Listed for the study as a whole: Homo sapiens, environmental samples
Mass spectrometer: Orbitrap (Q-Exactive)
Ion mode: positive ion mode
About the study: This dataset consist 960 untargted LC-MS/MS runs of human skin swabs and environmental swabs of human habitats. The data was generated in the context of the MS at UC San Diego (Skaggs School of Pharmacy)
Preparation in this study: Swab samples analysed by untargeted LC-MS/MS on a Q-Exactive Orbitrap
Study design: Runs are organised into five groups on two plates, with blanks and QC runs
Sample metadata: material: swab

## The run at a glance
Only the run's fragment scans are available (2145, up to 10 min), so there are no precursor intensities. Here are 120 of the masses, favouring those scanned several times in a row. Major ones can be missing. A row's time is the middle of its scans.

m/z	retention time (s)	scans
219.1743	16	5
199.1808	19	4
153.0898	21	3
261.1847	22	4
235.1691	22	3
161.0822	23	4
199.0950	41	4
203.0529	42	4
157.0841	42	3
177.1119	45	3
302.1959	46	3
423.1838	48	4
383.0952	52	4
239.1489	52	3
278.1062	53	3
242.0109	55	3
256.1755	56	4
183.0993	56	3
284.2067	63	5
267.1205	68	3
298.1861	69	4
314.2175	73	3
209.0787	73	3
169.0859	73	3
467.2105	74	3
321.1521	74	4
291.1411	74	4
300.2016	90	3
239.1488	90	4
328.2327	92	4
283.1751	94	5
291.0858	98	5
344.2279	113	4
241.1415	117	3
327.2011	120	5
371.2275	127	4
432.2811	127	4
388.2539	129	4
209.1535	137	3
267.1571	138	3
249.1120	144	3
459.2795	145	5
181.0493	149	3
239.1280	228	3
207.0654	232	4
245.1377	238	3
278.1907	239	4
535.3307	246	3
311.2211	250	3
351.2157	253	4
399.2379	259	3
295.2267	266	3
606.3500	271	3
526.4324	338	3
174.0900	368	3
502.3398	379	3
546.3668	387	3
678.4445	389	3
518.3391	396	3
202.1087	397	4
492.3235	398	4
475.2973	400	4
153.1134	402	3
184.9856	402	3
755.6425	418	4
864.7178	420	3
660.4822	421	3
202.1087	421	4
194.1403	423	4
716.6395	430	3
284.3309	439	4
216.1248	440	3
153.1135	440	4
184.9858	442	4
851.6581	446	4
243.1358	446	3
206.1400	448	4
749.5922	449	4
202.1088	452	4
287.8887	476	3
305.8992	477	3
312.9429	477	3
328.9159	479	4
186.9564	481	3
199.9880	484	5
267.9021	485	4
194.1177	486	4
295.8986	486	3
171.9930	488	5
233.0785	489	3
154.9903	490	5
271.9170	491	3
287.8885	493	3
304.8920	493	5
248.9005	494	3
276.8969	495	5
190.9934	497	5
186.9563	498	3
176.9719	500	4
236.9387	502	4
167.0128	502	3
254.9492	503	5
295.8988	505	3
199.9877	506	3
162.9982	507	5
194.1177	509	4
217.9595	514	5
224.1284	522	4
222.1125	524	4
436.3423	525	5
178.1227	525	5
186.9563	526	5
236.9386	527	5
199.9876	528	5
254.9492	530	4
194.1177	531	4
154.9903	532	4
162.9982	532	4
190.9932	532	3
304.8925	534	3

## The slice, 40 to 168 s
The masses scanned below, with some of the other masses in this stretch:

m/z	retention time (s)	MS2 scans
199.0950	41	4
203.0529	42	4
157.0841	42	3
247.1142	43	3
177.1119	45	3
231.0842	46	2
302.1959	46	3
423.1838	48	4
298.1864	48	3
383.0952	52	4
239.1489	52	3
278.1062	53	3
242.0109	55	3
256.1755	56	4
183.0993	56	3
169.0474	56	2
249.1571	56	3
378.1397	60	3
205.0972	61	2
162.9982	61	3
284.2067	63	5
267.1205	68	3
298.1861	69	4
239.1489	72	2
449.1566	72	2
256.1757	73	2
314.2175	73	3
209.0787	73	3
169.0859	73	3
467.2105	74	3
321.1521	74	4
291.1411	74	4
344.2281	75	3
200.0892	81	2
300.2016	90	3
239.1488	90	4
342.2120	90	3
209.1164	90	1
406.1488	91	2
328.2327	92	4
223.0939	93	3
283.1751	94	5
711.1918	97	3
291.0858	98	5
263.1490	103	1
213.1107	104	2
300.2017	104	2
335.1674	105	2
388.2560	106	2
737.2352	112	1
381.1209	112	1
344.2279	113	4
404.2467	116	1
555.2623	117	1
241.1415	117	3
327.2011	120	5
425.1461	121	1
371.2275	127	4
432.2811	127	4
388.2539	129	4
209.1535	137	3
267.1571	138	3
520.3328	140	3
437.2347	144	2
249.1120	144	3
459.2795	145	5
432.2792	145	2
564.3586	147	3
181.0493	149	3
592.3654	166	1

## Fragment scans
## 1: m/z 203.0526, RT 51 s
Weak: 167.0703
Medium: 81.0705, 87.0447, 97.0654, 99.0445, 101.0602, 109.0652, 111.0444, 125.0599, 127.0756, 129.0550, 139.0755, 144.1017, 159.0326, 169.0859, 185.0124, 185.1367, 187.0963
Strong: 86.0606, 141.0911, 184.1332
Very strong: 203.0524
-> Low-mass fragments fit 101.0602 C5H9O2+, 87.0447 C4H7O2+. No formula scored well. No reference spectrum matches.

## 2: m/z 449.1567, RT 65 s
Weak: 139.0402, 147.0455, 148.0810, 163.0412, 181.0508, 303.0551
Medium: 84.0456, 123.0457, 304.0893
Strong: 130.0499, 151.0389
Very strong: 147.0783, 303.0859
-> C21H25N2O9+; most likely C21H24N2O9 as [M+H]+. No structure assigned. (p = 0.88).
Candidates for C21H24N2O9 [M+H]+, with the chance of each:
  0.15 NC(=O)CCC(NCc1c(O)cc(O)c2c1OC(c1ccc(O)c(O)c1)C(O)C2)C(=O)O (in silico)
  0.85 none of these
Peak assignments:
  130.0499 C5H8NO3+
  151.0389 C8H7O3+
  181.0508 C9H9O4+
  303.0859 C16H15O6+

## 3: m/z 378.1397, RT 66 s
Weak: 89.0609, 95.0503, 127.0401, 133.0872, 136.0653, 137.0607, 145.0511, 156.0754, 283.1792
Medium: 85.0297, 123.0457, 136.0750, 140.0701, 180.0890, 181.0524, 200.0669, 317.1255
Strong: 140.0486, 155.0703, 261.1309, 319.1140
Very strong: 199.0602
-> [M+NH4]+ of C15H20O10; probably Glucosyringic acid, COc1cc(C(=O)O)cc(OC)c1OC1OC(CO)C(O)C(O)C1O or a near isomer. This scan alone may not settle the call. (p = 0.87).
Candidates for C15H20O10 [M+NH4]+, with the chance of each:
  0.32 Glucosyringic acid, COc1cc(C(=O)O)cc(OC)c1OC1OC(CO)C(O)C(O)C1O
  0.16 Benzoic acid + 1O, 2MeO, O-Hex, COc1cc(C(=O)OC2OC(CO)C(O)C(O)C2O)cc(OC)c1O
  0.52 none of these
Peak assignments:
  95.0503 C6H7O+
  127.0401 C6H7O3+
  137.0607 C8H9O2+
  155.0703 C8H11O3+
  181.0524 C12H7NO+•
  199.0602 C9H11O5+
  200.0669 C9H12O5+•

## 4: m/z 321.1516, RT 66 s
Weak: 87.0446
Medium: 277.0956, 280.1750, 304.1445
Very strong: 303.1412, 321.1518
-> Losses from the precursor: H2O to 303.1412. Candidate ion formulas, none certain: C18H25O3S+, score 0.30. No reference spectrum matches.

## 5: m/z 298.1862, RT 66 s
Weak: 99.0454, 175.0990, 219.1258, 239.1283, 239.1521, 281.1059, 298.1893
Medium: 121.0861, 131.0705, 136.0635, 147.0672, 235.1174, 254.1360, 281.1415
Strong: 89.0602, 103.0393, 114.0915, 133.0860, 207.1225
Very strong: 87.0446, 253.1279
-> Ion formula C12H28NO7+; adduct and structure open. This scan alone may not settle the call. (p = 0.96).
Peak assignments:
  87.0446 C4H7O2+
  89.0602 C4H9O2+
  103.0393 C4H7O3+
  121.0861 C5H13O3+
  131.0705 C6H11O3+
  207.1225 C9H19O5+ (loss of C3H9NO2)
  235.1174 C10H19O6+
  253.1279 C10H21O7+ (loss of C2H7N)
  298.1893 C12H28NO7+ (precursor)

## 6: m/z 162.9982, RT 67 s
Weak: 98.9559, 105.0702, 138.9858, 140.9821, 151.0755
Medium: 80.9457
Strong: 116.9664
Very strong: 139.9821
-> Reads as inorganic or metal-containing ion. (p = 0.80)

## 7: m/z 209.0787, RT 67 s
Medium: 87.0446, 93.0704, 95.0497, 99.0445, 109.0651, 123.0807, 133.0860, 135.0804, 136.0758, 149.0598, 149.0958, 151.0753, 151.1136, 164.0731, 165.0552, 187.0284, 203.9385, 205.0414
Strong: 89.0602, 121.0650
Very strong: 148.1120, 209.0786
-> C9H14NaO4+; most likely C9H14O4 as [M+Na]+. No structure assigned.

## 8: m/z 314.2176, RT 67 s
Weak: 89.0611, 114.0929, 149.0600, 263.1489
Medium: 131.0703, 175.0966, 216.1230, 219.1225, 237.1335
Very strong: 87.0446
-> Best ion formula, uncertain: C13H32NO7+. Another ion of the same compound would help confirm this. (p = 0.66).
Peak assignments:
  87.0446 C4H7O2+
  131.0703 C6H11O3+
  149.0600 C9H9O2+
  216.1230 C10H18NO4+
  219.1225 C10H19O5+
  237.1335 C10H21O6+

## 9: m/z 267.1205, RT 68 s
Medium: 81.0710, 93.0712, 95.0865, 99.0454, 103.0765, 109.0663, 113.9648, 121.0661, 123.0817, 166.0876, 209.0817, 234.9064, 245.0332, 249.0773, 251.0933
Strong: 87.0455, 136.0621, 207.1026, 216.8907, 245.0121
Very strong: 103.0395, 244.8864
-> Low-mass fragments fit 103.0395 C4H7O3+, 95.0865 C7H11+. No formula scored well. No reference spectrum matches.

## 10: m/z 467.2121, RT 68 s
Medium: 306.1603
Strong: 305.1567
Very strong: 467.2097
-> C18H36NaO12+; most likely C18H36O12 as [M+Na]+. No structure assigned. (p = 0.76).
Candidates for C18H36O12 [M+Na]+, with the chance of each:
  0.16 OCCOCCOCCOCCOCCOCCOC1OC(CO)C(O)C(O)C1O (in silico)
  0.84 none of these
Peak assignments:
  305.1567 C12H26NaO7+
  467.2097 C18H36NaO12+ (precursor)

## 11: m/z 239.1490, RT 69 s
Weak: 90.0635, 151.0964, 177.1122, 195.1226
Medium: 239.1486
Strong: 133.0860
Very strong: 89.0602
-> [M+H]+ of C10H22O6, probably pentaethylene glycol, OCCOCCOCCOCCOCCO. (p = 0.89).
Candidates for C10H22O6 [M+H]+, with the chance of each:
  0.89 pentaethylene glycol, OCCOCCOCCOCCOCCO
  0.11 none of these
Peak assignments:
  89.0602 C4H9O2+
  151.0964 C6H15O4+ (loss of C4H8O2)
  195.1226 C8H19O5+ (loss of C2H4O)
  239.1486 C10H23O6+ (precursor)

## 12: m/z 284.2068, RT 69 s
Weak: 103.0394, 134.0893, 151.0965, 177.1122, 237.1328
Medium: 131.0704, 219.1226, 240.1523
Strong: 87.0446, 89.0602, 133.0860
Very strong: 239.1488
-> Best ion formula, uncertain: C12H30NO6+. (p = 0.63).
Candidates for C12H26O6 [M+NH4]+, with the chance of each:
  0.18 3,6,9,12,15-Pentaoxaheptadecan-1-ol, CCOCCOCCOCCOCCOCCO
  0.03 CCOC(COCCOCCOCCO)OCC (in silico)
  0.79 none of these
Peak assignments:
  87.0446 C4H7O2+
  89.0602 C4H9O2+
  103.0394 C4H7O3+
  131.0704 C6H11O3+
  151.0965 C6H15O4+
  239.1488 C10H23O6+ (loss of C2H7N)

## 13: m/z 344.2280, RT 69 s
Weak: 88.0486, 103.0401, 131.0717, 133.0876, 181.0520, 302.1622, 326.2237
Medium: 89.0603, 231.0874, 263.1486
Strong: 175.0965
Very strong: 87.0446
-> [M+NH4]+ of C14H30O8, probably heptaethylene glycol, OCCOCCOCCOCCOCCOCCOCCO. (p = 0.81). Class: Organooxygen compounds.
Candidates for C14H30O8 [M+NH4]+, with the chance of each:
  0.81 heptaethylene glycol, OCCOCCOCCOCCOCCOCCOCCO
  0.19 none of these
Peak assignments:
  87.0446 C4H7O2+
  89.0603 C4H9O2+
  103.0401 C4H7O3+
  175.0965 C8H15O4+
  263.1486 C12H23O6+

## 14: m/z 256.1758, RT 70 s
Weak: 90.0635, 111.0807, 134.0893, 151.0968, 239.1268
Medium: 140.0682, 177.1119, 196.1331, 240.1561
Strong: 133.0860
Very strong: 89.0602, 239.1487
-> Elutes with scan 11, and the two masses fit one molecule, C10H22O6, as [M+H]+ there and [M+NH4]+ here. [M+NH4]+ of C10H22O6, probably pentaethylene glycol, OCCOCCOCCOCCOCCO. (p = 0.81).
Candidates for C10H22O6 [M+NH4]+, with the chance of each:
  0.81 pentaethylene glycol, OCCOCCOCCOCCOCCO
  0.19 none of these
Peak assignments:
  89.0602 C4H9O2+
  111.0807 C7H11O+
  151.0968 C6H15O4+
  239.1487 C10H23O6+ (loss of NH3)

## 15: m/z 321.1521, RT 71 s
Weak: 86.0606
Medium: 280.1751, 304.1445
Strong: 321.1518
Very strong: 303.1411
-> Losses from the precursor: H2O to 303.1411. Candidate ion formulas, none certain: C18H25O3S+, score 0.20. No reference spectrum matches.

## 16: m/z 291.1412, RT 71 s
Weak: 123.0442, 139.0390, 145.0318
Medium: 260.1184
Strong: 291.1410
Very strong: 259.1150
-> Losses from the precursor: CH4O to 259.1150. Candidate ion formulas, none certain: C17H23O2S+, score 0.24. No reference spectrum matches.

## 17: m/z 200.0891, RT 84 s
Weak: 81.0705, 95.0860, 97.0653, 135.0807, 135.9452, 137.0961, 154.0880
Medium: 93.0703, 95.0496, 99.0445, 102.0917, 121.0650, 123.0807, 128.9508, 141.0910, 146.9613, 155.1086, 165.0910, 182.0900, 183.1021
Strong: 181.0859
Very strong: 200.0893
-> Low-mass fragments fit 102.0917 C5H12NO+. No formula scored well. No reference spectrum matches.

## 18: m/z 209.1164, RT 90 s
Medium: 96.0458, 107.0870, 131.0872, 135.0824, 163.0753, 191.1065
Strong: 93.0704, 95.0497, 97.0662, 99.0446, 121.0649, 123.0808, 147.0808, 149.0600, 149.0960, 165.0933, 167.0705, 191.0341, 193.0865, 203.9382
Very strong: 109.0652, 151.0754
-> Ion formula C12H17O3+; adduct and structure open.

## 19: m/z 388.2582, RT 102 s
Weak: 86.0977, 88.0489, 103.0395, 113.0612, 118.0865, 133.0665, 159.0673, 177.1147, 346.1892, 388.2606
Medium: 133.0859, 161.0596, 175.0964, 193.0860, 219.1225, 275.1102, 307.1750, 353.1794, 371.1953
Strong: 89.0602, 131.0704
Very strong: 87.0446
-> Low-mass fragments fit 118.0865 C5H12NO2+, 103.0395 C4H7O3+, 89.0602 C4H9O2+, 87.0446 C4H7O2+. Candidate ion formulas, none certain: C18H40NNaO4P+, score 0.08. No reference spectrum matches.

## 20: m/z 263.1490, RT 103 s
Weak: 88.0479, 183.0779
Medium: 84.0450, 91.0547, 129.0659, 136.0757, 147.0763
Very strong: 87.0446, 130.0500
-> Best ion formula, uncertain: C12H23O6+. The call may need more than this one scan. Some main peaks are unassigned, so the spectrum may be mixed.

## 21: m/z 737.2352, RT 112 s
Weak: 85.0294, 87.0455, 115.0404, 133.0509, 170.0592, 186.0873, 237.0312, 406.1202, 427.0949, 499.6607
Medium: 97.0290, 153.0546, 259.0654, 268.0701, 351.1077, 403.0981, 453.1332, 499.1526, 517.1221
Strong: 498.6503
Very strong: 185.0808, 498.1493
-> Low-mass fragments fit 97.0290 C5H5O2+, 85.0294 C4H5O2+. No formula scored well. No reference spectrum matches.

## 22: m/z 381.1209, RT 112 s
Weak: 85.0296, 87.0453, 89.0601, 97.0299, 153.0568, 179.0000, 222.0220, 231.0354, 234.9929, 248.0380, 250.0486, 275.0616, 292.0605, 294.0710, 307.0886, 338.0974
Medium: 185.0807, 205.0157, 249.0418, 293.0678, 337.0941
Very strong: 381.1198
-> Low-mass fragments fit 89.0601 C4H9O2+. No formula scored well. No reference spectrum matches.

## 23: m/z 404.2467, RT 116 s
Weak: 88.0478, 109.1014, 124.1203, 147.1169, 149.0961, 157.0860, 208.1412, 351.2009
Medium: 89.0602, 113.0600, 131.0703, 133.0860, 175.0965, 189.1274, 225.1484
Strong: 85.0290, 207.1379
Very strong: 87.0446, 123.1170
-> Candidate ion formulas, none certain: C20H38NO5S+, score 0.58. The first would be C20H37NO5S as [M+H]+. If C20H38NO5S+: assigned ions: 351.2009 C20H31O3S+, 225.1484 C13H21O3+, 207.1379 C13H19O2+, 189.1274 C13H17O+, 175.0965 C8H15O4+, 157.0860 C8H13O3+, 149.0961 C10H13O+, 147.1169 C11H15+, 131.0703 C6H11O3+, 123.1170 C9H15+, 113.0600 C6H9O2+, 109.1014 C8H13+, 87.0446 C4H7O2+, 85.0290 C4H5O2+. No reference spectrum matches.

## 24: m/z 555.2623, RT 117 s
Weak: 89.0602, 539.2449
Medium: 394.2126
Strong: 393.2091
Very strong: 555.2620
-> C22H44NaO14+; most likely C22H44O14 as [M+Na]+. No structure assigned. (p = 0.77).
Candidates for C22H44O14 [M+Na]+, with the chance of each:
  0.18 OCCOCCOCCOCCOCCOCCOCCOCCOC1OC(CO)C(O)C(O)C1O (in silico)
  0.82 none of these
Peak assignments:
  89.0602 C4H9O2+
  393.2091 C16H34NaO9+
  555.2620 C22H44NaO14+ (precursor)

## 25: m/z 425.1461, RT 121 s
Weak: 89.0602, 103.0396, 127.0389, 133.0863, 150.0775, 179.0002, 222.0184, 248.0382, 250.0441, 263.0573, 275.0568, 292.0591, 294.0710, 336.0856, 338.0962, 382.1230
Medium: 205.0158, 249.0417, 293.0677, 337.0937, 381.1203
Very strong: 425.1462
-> Reads as iron adduct ion (FeC17H32NO6Na+). (p = 0.68)

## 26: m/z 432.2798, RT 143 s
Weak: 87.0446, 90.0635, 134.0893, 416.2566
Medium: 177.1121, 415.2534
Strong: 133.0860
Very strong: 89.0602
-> [M+NH4]+ of C18H38O10, probably Nonaethylene glycol, OCCOCCOCCOCCOCCOCCOCCOCCOCCO. (p = 0.88). Class: Organooxygen compounds.
Candidates for C18H38O10 [M+NH4]+, with the chance of each:
  0.88 Nonaethylene glycol, OCCOCCOCCOCCOCCOCCOCCOCCOCCO
  0.12 none of these
Peak assignments:
  87.0446 C4H7O2+
  89.0602 C4H9O2+
  415.2534 C18H39O10+ (loss of NH3)

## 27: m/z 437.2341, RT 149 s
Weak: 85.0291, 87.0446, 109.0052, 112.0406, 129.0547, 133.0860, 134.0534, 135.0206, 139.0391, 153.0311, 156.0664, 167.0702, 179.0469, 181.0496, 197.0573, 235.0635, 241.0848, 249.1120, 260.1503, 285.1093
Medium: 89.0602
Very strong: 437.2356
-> Appears at about the same time as scan 26, and together they fit one molecule, C18H38O10, as [M+NH4]+ there and [M+Na]+ here. [M+Na]+ of C18H38O10, probably Nonaethylene glycol, OCCOCCOCCOCCOCCOCCOCCOCCOCCO. (p = 0.83). Class: Organooxygen compounds. Another ion of the same compound would help confirm this.
Peak assignments:
  85.0291 C4H5O2+
  87.0446 C4H7O2+
  89.0602 C4H9O2+
  129.0547 C6H9O3+
  139.0391 C7H7O3+
  167.0702 C9H11O3+
  181.0496 C9H9O4+
  437.2356 C18H38NaO10+ (precursor)

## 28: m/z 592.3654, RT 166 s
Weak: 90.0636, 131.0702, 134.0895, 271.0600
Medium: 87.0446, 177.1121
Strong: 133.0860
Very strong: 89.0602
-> Low-mass fragments fit 89.0602 C4H9O2+, 87.0446 C4H7O2+. No formula scored well. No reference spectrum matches.

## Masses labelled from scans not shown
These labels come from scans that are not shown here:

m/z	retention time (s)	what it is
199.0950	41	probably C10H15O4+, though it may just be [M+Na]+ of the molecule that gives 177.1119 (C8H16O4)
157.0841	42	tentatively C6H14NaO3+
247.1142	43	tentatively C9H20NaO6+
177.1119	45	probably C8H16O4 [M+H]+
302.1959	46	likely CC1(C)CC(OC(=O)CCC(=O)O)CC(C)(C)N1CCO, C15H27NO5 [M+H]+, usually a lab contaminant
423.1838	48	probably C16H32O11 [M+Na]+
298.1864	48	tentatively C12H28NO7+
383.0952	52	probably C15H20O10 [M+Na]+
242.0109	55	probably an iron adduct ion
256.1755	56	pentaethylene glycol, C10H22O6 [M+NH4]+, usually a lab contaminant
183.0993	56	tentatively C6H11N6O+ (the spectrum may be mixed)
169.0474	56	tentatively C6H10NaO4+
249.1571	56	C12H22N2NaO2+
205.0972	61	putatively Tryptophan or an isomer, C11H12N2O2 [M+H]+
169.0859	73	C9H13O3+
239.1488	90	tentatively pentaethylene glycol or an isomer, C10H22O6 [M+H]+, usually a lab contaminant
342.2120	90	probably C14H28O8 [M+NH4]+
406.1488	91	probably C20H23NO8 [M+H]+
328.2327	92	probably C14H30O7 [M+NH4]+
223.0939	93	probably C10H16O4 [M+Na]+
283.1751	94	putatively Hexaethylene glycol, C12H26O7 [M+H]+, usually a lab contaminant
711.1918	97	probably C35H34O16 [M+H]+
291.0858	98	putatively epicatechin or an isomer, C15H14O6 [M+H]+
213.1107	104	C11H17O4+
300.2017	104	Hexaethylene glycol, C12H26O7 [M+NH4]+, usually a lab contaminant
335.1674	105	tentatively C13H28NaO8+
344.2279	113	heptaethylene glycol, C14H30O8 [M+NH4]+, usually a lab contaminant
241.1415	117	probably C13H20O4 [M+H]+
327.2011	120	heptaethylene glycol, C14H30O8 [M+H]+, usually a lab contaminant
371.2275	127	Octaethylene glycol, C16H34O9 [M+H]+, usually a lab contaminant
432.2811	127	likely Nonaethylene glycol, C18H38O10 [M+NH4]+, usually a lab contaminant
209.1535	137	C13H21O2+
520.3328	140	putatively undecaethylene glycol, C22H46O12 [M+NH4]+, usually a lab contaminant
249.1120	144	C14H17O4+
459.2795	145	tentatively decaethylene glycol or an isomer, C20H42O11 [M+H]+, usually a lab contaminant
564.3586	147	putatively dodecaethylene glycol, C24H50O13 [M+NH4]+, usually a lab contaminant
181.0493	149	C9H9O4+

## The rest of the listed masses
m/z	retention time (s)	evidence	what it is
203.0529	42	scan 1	unknown
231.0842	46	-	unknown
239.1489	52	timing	probably [M+H]+ of the molecule that gives 256.1755 (pentaethylene glycol), usually a lab contaminant
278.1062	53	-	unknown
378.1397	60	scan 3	likely Glucosyringic acid or an isomer, C15H20O10 [M+NH4]+
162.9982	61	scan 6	probably an inorganic or metal-containing ion
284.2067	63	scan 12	tentatively C12H30NO6+
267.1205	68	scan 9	unknown
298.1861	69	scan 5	probably C12H28NO7+
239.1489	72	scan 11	likely pentaethylene glycol, C10H22O6 [M+H]+, usually a lab contaminant
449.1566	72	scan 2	probably C21H24N2O9 [M+H]+
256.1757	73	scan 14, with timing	probably [M+NH4]+ of the molecule that gives 239.1489 (likely pentaethylene glycol), usually a lab contaminant
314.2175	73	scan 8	tentatively C13H32NO7+
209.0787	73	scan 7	probably C9H14O4 [M+Na]+
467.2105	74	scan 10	probably C18H36O12 [M+Na]+
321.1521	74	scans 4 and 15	unknown
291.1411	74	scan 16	unknown
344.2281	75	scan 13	likely heptaethylene glycol, C14H30O8 [M+NH4]+, usually a lab contaminant
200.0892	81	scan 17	unknown
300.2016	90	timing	probably [M+NH4]+ of the molecule that gives 283.1751 (putatively Hexaethylene glycol), usually a lab contaminant
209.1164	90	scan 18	probably C12H17O3+
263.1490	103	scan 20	tentatively C12H23O6+ (the spectrum may be mixed)
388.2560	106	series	likely an ethoxylated polymer, in a series with steps of C2H4O
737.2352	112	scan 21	unknown
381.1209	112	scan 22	unknown
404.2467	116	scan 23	unknown
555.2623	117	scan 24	probably C22H44O14 [M+Na]+
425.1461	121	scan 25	probably an iron adduct ion
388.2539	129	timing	probably [M+NH4]+ of the molecule that gives 371.2275 (Octaethylene glycol), usually a lab contaminant
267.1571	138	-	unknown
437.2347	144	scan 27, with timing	probably [M+Na]+ of the molecule that gives 432.2792 (likely Nonaethylene glycol), usually a lab contaminant
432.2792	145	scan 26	likely Nonaethylene glycol, C18H38O10 [M+NH4]+, usually a lab contaminant
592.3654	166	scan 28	unknown

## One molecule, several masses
- At 56 s, 2 masses probably come from one molecule, pentaethylene glycol (C10H22O6), usually a lab contaminant: 256.1755 [M+NH4]+ and 239.1489 [M+H]+.
- At 72 s, 2 masses probably come from one molecule, likely pentaethylene glycol (C10H22O6), usually a lab contaminant: 239.1489 [M+H]+ and 256.1757 [M+NH4]+.
- At 94 s, 2 masses probably come from one molecule, putatively Hexaethylene glycol (C12H26O7), usually a lab contaminant: 283.1751 [M+H]+ and 300.2016 [M+NH4]+.
- At 127 s, 2 masses probably come from one molecule, Octaethylene glycol (C16H34O9), usually a lab contaminant: 371.2275 [M+H]+ and 388.2539 [M+NH4]+.
- At 145 s, 2 masses probably come from one molecule, likely Nonaethylene glycol (C18H38O10), usually a lab contaminant: 432.2792 [M+NH4]+ and 437.2347 [M+Na]+.